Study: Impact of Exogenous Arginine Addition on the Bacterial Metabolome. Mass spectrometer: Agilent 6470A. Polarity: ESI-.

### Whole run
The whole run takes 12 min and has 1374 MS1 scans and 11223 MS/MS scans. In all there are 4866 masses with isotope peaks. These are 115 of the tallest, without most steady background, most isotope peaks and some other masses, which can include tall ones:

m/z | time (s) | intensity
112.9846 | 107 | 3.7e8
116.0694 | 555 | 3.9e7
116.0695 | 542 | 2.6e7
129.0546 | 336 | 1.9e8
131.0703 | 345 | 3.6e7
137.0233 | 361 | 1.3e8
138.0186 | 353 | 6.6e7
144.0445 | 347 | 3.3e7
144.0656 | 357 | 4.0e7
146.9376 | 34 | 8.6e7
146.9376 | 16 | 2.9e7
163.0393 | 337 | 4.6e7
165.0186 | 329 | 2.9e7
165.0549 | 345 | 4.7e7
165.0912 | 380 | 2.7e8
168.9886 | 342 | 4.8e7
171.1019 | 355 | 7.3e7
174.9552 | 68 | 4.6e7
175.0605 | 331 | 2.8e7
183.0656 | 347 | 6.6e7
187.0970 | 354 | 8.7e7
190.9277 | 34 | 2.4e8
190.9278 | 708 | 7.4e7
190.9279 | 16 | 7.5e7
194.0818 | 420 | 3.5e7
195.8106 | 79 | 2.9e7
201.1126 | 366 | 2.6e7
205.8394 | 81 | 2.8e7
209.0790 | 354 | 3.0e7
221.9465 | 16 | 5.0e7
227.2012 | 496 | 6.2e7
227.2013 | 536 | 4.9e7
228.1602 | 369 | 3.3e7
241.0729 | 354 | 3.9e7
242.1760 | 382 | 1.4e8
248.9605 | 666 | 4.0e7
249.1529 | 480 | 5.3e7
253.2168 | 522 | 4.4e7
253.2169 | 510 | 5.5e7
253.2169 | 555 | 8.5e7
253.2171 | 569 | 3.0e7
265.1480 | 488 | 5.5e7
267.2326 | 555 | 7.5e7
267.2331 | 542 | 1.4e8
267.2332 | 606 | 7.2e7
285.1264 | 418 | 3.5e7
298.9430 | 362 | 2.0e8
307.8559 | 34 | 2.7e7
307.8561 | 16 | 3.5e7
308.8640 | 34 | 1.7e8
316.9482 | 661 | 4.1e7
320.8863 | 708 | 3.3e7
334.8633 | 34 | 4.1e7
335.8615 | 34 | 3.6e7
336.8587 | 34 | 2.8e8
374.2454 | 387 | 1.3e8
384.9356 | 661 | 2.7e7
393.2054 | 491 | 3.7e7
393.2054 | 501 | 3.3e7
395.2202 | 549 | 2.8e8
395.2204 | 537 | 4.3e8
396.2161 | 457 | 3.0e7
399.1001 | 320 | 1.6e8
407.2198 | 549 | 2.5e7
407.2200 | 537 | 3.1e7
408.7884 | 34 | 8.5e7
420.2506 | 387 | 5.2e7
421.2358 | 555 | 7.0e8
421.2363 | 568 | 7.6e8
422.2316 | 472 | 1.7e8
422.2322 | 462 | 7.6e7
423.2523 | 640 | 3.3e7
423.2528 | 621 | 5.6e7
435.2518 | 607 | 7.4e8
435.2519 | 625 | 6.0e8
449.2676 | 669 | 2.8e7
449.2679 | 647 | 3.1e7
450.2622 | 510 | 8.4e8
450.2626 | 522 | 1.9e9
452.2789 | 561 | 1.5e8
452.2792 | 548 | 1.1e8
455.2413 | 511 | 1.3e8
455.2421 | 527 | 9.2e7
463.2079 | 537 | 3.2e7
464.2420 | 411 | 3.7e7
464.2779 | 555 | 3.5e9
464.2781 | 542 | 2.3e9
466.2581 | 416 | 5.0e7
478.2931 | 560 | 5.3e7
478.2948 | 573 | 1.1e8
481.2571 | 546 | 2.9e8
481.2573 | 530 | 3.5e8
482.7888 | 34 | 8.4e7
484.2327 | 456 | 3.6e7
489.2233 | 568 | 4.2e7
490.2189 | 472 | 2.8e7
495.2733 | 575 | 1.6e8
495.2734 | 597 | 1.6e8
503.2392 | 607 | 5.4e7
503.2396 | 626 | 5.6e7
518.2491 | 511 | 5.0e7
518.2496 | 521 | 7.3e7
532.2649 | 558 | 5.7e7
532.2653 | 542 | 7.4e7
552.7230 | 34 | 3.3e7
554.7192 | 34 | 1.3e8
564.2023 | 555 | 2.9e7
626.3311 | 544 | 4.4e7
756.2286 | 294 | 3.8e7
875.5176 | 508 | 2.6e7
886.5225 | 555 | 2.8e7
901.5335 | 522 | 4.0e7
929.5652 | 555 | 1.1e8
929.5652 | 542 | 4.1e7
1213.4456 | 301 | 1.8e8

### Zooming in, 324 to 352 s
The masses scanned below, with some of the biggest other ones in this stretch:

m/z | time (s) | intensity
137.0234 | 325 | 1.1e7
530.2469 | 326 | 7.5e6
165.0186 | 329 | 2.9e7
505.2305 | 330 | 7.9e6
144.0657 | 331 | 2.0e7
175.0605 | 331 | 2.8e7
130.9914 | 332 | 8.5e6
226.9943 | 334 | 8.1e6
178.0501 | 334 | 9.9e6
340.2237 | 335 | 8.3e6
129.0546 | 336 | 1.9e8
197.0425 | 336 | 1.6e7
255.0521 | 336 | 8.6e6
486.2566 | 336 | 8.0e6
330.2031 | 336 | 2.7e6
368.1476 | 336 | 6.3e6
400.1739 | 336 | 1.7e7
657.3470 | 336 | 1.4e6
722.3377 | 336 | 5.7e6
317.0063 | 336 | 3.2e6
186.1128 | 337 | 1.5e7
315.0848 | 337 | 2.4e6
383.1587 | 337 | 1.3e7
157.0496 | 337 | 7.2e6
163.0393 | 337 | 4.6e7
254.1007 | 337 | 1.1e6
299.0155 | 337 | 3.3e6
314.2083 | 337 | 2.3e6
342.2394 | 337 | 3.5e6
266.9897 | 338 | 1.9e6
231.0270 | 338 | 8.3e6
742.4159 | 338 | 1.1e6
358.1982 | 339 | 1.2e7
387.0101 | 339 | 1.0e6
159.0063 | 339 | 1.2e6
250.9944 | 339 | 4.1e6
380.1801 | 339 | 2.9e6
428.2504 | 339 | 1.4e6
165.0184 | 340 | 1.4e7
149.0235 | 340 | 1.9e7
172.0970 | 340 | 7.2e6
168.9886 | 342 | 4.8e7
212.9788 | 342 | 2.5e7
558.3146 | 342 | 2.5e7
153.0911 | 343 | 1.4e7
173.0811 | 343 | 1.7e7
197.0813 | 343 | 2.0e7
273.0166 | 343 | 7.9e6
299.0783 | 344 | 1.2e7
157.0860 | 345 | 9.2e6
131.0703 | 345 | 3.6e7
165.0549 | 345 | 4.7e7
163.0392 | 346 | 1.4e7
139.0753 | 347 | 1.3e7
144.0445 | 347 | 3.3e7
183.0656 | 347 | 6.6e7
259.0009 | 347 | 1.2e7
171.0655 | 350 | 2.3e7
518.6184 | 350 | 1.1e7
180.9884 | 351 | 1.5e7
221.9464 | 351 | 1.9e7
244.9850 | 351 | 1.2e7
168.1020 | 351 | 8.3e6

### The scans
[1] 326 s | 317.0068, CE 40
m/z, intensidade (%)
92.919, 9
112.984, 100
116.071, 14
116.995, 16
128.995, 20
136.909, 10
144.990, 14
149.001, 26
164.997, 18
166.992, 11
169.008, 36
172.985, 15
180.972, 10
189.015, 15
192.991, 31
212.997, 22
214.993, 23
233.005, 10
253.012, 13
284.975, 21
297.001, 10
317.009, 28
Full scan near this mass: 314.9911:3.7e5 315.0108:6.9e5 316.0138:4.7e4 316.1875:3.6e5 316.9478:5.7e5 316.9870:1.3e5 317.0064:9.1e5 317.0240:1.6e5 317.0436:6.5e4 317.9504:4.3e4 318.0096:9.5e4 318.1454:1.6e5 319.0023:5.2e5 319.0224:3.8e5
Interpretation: No formula scored well. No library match. The spectrum may be mixed.

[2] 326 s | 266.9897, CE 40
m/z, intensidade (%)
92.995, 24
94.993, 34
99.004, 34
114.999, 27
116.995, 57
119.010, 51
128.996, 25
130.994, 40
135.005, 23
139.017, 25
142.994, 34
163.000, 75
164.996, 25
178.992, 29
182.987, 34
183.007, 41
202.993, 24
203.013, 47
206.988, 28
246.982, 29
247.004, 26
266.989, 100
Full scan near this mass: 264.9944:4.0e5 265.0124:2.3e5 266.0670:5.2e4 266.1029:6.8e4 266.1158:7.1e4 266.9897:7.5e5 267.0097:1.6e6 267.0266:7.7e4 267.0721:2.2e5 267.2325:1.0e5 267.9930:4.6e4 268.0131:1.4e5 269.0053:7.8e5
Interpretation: Best ion formula, uncertain: C7H2F7O3-. Another ion of the same compound would help confirm this. The spectrum may be mixed.
Peak assignments: 92.995: C3F3- | 116.995: C5F3- | 119.010: C5H2F3- | 135.005: C5H2F3O- | 206.988: C5HF6O2- (C2HFO lost) | 246.982: C7HF6O3- (HF lost) | 266.989: C7H2F7O3- precursor

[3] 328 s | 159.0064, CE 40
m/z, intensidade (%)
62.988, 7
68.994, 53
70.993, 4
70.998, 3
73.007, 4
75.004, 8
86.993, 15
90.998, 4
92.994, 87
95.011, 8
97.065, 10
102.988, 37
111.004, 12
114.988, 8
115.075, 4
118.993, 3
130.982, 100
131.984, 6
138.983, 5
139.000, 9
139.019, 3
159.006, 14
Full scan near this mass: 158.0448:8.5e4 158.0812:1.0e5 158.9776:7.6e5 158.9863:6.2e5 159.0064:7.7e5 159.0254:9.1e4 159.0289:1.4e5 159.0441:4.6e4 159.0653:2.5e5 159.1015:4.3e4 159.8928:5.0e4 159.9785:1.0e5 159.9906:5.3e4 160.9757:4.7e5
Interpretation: The ion is C7H4NaO3-. Another ion of the same compound would help confirm this. The spectrum may be mixed.

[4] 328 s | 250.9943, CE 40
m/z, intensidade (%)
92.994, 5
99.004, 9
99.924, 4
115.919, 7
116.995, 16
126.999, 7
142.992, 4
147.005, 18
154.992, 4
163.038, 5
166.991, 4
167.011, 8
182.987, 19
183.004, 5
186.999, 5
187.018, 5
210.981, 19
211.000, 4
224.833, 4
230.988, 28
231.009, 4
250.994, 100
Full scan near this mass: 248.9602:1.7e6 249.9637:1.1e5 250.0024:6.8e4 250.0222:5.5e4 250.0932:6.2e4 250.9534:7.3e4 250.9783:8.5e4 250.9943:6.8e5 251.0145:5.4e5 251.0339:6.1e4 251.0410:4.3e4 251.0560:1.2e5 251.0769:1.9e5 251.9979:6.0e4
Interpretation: Best ion formula, uncertain: C7H2F7O2-. The spectrum may be mixed.
Peak assignments: 92.994: C3F3- | 99.004: C5HF2- | 116.995: C5F3- | 142.992: C4F5- | 230.988: C7HF6O2- (HF lost) | 250.994: C7H2F7O2- precursor

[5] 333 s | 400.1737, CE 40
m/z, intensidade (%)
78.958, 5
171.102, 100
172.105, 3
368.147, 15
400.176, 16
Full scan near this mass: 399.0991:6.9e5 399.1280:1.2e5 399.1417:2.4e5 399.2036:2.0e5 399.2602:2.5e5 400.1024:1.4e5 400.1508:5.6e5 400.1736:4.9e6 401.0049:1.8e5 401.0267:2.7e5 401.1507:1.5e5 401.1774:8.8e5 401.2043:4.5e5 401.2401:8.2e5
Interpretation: C15H31NO9P-; most likely C15H32NO9P as [M-H]-. No structure assigned. Likely class: Glycerophospholipids.
Peak assignments: 78.958: O3P- | 171.102: C9H15O3- | 368.147: C14H27NO8P- (CH4O lost) | 400.176: C15H31NO9P- precursor

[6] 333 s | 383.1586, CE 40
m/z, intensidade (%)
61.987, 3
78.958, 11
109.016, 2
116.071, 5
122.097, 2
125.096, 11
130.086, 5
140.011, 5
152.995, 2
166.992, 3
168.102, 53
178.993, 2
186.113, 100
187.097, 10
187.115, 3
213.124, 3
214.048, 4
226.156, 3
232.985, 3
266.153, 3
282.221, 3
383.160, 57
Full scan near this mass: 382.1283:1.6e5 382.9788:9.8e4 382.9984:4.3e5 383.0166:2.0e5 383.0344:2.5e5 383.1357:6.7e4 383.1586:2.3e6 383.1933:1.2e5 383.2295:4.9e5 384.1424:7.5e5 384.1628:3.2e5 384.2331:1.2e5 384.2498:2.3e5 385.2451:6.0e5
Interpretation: C14H28N2O8P-; most likely C14H29N2O8P as [M-H]-. No structure assigned. Likely class: Glycerophospholipids.
Peak assignments: 78.958: O3P- | 116.071: C5H10NO2- | 125.096: C8H13O- | 130.086: C6H12NO2- | 140.011: C2H7NO4P- | 168.102: C9H14NO2- | 186.113: C9H16NO3- | 214.048: C5H13NO6P- | 383.160: C14H28N2O8P- precursor

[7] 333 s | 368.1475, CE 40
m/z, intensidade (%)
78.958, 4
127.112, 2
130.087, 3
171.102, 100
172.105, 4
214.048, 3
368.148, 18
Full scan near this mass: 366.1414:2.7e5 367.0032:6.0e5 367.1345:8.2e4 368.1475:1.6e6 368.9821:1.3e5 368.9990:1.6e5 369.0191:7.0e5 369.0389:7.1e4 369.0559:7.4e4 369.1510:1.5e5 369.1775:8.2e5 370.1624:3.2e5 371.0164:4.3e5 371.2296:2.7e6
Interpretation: Appears at about the same time as scan 5, whose fragments include this mass, so it may be a piece broken off in the ion source. Going by this scan only: C14H27NO8P-; most likely C14H28NO8P as [M-H]-. No structure assigned. Likely class: Glycerophospholipids.
Peak assignments: 78.958: O3P- | 171.102: C9H15O3- | 368.148: C14H27NO8P- precursor

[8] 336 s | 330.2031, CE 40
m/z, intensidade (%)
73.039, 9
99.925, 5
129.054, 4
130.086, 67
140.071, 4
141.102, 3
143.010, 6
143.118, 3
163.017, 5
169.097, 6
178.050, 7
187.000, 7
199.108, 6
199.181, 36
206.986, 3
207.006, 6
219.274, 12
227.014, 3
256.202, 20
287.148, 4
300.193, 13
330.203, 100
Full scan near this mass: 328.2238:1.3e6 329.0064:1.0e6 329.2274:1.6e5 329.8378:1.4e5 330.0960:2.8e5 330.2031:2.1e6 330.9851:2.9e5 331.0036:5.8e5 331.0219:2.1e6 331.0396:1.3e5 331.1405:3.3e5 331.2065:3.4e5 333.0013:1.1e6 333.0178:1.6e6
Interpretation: C15H28N3O5-; most likely C15H29N3O5 as [M-H]-. No structure assigned.
Peak assignments: 73.039: C2H5N2O- | 129.054: C6H9O3- | 130.086: C6H12NO2- | 140.071: C7H10NO2- | 141.102: C7H13N2O- | 143.010: C4H3N2O4- | 143.118: C7H15N2O- | 169.097: C8H13N2O2- | 178.050: C9H8NO3- | 199.108: C9H15N2O3- | 199.181: C11H23N2O- | 256.202: C13H26N3O2- (C2H2O3 lost) | 300.193: C14H26N3O4- (CH2O lost) | 330.203: C15H28N3O5- precursor

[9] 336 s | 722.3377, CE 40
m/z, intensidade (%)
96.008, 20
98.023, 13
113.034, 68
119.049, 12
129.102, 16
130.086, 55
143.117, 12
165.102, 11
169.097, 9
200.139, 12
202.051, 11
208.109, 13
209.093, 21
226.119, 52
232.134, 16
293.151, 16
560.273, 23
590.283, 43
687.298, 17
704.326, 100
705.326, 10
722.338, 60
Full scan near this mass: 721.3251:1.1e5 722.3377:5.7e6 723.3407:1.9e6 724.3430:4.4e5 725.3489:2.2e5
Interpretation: Neutral losses: H2O to 704.326, H2O + NH3 to 687.298. No formula scored well. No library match.

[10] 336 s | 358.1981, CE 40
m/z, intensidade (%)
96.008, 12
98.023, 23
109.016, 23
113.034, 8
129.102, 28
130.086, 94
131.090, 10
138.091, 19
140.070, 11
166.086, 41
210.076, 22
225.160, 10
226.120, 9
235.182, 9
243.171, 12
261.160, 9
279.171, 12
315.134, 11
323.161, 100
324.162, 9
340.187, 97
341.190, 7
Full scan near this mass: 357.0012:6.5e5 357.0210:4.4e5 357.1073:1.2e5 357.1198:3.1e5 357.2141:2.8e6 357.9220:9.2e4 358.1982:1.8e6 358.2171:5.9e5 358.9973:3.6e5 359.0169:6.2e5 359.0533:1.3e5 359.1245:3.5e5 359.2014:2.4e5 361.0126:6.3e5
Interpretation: Neutral losses: H2O to 340.187, H2O + NH3 to 323.161. Candidate ion formulas, none certain: C16H28N3O6-, score 0.68. If right, neutral C16H29N3O6, [M-H]-. Under C16H28N3O6-: peaks explained: 340.187 C16H26N3O5-, 323.161 C16H23N2O5-, 279.171 C15H23N2O3-, 261.160 C15H21N2O2-, 243.171 C12H23N2O3-, 235.182 C14H23N2O-, 225.160 C12H21N2O2-, 210.076 C10H12NO4-, 166.086 C9H12NO2-, 140.070 C7H10NO2-, 138.091 C8H12NO-, 130.086 C6H12NO2-, 129.102 C6H13N2O-, 113.034 C4H5N2O2-, 98.023 C4H4NO2-, 96.008 C4H2NO2-. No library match.

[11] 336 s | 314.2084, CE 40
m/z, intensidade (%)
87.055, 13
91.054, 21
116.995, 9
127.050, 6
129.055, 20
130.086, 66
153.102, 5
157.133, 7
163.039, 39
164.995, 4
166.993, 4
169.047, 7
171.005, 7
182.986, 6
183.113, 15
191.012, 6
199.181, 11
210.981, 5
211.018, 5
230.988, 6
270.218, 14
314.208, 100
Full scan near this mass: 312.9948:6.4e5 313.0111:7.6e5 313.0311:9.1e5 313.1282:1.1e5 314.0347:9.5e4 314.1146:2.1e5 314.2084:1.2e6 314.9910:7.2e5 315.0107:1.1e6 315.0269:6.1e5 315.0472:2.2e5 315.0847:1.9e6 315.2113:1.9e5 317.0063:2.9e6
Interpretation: The ion is C15H28N3O4-.
Peak assignments: 87.055: C3H7N2O- | 91.054: C7H7- | 116.995: C2HN2O4- | 127.050: C5H7N2O2- | 129.055: C6H9O3- | 130.086: C6H12NO2- | 153.102: C8H13N2O- | 157.133: C8H17N2O- | 163.039: C9H7O3- | 183.113: C9H15N2O2- | 199.181: C11H23N2O- | 270.218: C14H28N3O2- (CO2 lost) | 314.208: C15H28N3O4- precursor

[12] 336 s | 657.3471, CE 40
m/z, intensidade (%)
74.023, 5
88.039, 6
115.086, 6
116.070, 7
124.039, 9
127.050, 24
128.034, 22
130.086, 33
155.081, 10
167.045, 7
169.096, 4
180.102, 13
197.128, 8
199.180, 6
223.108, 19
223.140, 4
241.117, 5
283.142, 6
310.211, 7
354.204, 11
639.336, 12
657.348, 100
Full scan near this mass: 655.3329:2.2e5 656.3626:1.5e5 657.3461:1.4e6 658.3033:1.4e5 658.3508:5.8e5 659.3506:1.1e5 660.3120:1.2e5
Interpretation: Neutral losses: H2O to 639.336. Candidate ion formulas, none certain: C32H54N2O10P-, score 0.19; C34H49N4O9-, score 0.18. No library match.

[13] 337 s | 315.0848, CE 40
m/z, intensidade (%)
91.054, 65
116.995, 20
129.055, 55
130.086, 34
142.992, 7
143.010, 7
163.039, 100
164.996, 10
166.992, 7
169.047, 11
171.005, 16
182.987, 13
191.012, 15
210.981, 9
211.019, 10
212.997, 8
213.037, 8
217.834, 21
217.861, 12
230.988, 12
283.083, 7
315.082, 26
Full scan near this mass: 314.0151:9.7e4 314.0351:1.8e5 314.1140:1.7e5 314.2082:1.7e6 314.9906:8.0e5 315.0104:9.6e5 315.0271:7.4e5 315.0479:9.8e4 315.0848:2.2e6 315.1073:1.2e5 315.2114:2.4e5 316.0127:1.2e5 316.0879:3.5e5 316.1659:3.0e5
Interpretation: Best ion formula, uncertain: C15H14F3O4-. The spectrum may be mixed.
Peak assignments: 116.995: C5F3- | 129.055: C6H9O3- | 143.010: C7H2F3- | 230.988: C9H2F3O4- (C6H12 lost) | 315.082: C15H14F3O4- precursor

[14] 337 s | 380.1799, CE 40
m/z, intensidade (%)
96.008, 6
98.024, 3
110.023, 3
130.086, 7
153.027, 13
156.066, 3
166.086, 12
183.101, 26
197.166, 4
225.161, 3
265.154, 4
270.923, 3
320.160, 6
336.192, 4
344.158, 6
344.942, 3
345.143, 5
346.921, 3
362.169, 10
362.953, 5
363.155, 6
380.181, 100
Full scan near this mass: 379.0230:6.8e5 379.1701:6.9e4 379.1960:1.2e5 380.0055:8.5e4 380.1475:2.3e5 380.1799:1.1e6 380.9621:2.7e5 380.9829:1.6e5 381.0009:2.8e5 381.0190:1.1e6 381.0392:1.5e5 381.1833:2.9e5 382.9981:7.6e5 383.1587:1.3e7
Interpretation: The ion is C16H27N3NaO6-. Likely class: Polypeptides. Another ion of the same compound would help confirm this.
Peak assignments: 110.023: C5H4NO2- | 130.086: C6H12NO2- | 153.027: C4H6N2NaO3- | 156.066: C7H10NO3- | 166.086: C9H12NO2- | 183.101: C10H15O3- | 197.166: C11H21N2O- | 362.169: C16H25N3NaO5- (H2O lost) | 363.155: C16H24N2NaO6- (NH3 lost) | 380.181: C16H27N3NaO6- precursor

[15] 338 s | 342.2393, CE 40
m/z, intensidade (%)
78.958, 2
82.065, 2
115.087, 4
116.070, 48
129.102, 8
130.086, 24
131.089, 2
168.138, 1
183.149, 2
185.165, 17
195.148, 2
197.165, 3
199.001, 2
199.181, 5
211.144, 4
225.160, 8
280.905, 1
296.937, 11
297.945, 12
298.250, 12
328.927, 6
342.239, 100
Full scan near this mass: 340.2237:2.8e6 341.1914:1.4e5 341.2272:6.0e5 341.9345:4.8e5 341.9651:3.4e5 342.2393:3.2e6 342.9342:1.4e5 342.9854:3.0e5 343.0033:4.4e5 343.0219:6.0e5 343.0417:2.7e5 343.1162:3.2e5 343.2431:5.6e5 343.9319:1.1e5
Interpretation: C17H32N3O4-; most likely C17H33N3O4 as [M-H]-. No structure assigned.
Peak assignments: 115.087: C5H11N2O- | 116.070: C5H10NO2- | 129.102: C6H13N2O- | 130.086: C6H12NO2- | 185.165: C10H21N2O- | 197.165: C11H21N2O- | 199.181: C11H23N2O- | 211.144: C11H19N2O2- | 225.160: C12H21N2O2- | 298.250: C16H32N3O2- (CO2 lost) | 342.239: C17H32N3O4- precursor

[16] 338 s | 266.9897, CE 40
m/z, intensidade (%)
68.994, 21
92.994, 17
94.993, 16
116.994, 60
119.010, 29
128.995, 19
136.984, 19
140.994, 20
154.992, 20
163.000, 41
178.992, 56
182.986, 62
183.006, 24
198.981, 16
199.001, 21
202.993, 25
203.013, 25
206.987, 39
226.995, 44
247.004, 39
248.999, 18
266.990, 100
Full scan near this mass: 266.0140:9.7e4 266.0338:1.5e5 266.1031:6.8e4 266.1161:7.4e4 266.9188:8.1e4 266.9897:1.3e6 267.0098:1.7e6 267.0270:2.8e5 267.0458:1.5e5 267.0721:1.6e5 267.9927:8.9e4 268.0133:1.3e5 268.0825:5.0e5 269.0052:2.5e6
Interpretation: No formula scored well. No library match. The spectrum may be mixed.

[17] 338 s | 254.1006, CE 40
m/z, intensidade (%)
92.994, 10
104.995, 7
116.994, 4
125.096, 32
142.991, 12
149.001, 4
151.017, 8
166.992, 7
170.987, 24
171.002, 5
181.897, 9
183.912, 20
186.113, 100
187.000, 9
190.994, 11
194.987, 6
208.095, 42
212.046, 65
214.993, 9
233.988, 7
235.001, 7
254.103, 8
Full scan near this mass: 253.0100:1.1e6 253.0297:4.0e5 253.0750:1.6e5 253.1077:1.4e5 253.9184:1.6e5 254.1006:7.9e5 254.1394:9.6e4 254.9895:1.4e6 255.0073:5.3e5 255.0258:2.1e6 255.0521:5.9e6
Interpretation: Best ion formula, uncertain: C10H17NNaO5-. Another ion of the same compound would help confirm this.
Peak assignments: 92.994: C3H2NaO2- | 104.995: C4H2NaO2- | 125.096: C8H13O- | 186.113: C9H16NO3- (CHNaO2 lost) | 208.095: C9H15NNaO3- (CH2O2 lost)

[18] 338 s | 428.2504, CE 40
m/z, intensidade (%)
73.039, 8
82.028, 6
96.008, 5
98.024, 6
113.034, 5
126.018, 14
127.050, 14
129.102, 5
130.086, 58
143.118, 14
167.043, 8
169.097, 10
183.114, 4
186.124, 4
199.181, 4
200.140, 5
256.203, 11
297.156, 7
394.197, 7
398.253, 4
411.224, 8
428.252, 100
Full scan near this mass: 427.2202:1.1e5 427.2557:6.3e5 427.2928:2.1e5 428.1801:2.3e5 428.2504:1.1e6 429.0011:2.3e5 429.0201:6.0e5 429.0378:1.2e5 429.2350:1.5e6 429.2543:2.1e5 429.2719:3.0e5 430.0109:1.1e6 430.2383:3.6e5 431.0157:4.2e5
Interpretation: C19H34N5O6-; most likely C19H35N5O6 as [M-H]-. No structure assigned.
Peak assignments: 73.039: C2H5N2O- | 82.028: C4H4NO- | 96.008: C4H2NO2- | 98.024: C4H4NO2- | 113.034: C4H5N2O2- | 126.018: C5H4NO3- | 127.050: C5H7N2O2- | 129.102: C6H13N2O- | 130.086: C6H12NO2- | 143.118: C7H15N2O- | 169.097: C8H13N2O2- | 183.114: C9H15N2O2- | 186.124: C8H16N3O2- | 199.181: C11H23N2O- | 200.140: C9H18N3O2- | 411.224: C19H31N4O6- (NH3 lost) | 428.252: C19H34N5O6- precursor

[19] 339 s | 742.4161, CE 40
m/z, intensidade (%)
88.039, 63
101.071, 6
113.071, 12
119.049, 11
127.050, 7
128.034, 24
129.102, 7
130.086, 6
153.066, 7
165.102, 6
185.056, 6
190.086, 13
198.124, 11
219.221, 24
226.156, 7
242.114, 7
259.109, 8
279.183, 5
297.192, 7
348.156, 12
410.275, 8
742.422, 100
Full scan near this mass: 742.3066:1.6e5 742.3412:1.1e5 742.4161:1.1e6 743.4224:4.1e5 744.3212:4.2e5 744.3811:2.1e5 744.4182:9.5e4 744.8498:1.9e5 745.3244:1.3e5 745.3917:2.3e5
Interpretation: No formula scored well. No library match.

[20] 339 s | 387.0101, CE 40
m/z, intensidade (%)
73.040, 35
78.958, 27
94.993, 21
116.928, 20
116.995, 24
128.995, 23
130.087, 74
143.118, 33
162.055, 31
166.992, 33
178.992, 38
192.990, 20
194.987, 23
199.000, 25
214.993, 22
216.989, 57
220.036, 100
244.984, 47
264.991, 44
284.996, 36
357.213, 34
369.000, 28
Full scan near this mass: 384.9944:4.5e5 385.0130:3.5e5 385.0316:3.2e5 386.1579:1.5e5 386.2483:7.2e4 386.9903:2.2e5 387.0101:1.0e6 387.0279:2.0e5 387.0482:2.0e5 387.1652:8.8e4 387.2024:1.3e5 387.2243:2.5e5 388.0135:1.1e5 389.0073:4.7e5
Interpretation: Candidate ion formulas, none certain: C8H13N4O10P2-, score 0.33. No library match. The spectrum may be mixed.

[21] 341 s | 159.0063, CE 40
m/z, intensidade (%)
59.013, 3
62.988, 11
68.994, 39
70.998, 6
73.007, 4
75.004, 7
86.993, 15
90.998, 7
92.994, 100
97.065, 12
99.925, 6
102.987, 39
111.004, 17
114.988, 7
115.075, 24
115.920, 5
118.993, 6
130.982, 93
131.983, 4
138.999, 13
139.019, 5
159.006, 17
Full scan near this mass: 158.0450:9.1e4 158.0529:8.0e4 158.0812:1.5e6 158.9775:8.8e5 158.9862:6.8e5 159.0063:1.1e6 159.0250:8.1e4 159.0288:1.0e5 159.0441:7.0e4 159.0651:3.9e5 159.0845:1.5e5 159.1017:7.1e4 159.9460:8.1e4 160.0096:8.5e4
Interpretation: No formula scored well. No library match. The spectrum may be mixed.

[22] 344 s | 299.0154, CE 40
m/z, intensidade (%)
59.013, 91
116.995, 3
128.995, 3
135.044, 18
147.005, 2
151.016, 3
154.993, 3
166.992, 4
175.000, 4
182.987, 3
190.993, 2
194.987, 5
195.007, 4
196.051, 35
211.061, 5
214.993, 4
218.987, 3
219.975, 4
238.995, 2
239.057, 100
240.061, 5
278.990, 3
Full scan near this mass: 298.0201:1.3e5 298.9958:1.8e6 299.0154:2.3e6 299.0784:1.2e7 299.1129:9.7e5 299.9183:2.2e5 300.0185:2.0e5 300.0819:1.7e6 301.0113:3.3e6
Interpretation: The ion is C8H6F7O4-. Another ion of the same compound would help confirm this. The spectrum may be mixed.

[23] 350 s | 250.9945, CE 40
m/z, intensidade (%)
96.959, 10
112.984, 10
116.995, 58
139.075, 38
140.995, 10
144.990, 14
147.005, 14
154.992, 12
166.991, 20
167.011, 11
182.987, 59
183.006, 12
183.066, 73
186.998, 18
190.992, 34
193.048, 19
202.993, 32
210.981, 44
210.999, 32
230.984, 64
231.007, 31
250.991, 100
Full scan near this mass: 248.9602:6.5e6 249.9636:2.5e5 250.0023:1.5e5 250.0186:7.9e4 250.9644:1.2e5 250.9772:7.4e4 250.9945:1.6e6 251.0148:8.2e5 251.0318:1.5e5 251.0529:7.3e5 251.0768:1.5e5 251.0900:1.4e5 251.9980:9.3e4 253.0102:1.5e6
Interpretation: Best ion formula, uncertain: C7H2F7O2-. A better scan would help confirm this. The spectrum may be mixed.
Peak assignments: 112.984: C2F3O2- | 116.995: C5F3- | 140.995: C4HF4O- | 144.990: C3HF4O2- | 190.992: C5HF6O- (C2HFO lost) | 230.984: C7HF6O2- (HF lost) | 250.991: C7H2F7O2- precursor

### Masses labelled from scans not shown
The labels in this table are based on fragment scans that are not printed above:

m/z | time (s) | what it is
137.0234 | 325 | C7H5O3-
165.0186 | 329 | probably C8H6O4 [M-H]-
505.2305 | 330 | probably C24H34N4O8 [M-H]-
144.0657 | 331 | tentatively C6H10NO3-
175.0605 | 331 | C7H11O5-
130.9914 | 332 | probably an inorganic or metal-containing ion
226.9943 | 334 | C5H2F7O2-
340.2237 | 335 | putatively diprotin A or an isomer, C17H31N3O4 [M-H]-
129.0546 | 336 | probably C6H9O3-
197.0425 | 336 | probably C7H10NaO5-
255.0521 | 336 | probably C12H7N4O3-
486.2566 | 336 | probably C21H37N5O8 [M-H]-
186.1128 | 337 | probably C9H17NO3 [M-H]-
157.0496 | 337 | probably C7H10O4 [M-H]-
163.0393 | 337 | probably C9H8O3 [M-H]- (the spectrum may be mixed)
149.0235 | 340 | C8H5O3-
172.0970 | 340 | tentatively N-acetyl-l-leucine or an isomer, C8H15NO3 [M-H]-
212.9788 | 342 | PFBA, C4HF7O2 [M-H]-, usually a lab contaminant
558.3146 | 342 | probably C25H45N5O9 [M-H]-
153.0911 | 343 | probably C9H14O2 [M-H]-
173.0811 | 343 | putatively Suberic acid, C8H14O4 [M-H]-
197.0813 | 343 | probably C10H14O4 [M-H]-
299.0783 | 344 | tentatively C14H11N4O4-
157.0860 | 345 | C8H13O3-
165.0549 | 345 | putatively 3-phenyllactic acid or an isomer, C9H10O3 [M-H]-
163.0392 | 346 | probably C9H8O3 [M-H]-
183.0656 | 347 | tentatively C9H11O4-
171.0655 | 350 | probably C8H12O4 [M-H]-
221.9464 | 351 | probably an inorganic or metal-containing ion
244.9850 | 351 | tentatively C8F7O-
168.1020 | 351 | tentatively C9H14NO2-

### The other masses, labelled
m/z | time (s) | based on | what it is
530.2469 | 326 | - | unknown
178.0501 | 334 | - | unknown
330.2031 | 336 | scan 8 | probably C15H29N3O5 [M-H]-
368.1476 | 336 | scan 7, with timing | C14H27NO8P-, probably an in-source fragment of the molecule that gives 400.1739 (C15H32NO9P)
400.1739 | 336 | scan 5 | probably C15H32NO9P [M-H]-
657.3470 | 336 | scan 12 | unknown
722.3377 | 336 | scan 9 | unknown
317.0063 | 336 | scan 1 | unknown
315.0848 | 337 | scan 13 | tentatively C15H14F3O4- (the spectrum may be mixed)
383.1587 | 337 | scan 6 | probably C14H29N2O8P [M-H]-
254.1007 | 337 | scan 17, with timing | probably [M-H+HCOONa]- of the molecule that gives 186.1128 (C9H17NO3)
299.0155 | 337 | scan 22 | probably C8H6F7O4- (the spectrum may be mixed)
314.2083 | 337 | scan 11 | C15H28N3O4-
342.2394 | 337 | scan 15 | probably C17H33N3O4 [M-H]-
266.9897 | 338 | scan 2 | tentatively C7H2F7O3- (the spectrum may be mixed)
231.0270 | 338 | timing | probably [M-H+HCOONa]- of the molecule that gives 163.0393 (C9H8O3)
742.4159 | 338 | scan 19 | unknown
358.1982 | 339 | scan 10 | unknown
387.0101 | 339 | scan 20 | unknown
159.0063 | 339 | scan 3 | probably C7H4NaO3- (the spectrum may be mixed)
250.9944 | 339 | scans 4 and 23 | tentatively C7H2F7O2- (the spectrum may be mixed)
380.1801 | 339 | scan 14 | probably C16H27N3NaO6-
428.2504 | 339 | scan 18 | probably C19H35N5O6 [M-H]-
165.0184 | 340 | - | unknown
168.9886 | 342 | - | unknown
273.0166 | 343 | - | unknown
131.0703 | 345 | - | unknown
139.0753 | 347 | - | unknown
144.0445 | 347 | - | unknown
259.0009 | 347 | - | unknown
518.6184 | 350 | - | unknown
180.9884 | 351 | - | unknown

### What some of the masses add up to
- At 336 s, 2 masses probably come from one molecule, C15H32NO9P: 400.1739 [M-H]- and 368.1476 fragment.
- At 337 s, 2 masses probably come from one molecule, C9H17NO3: 186.1128 [M-H]- and 254.1007 [M-H+HCOONa]-.
- At 337 s, 2 masses probably come from one molecule, C9H8O3: 163.0393 [M-H]- and 231.0270 [M-H+HCOONa]-.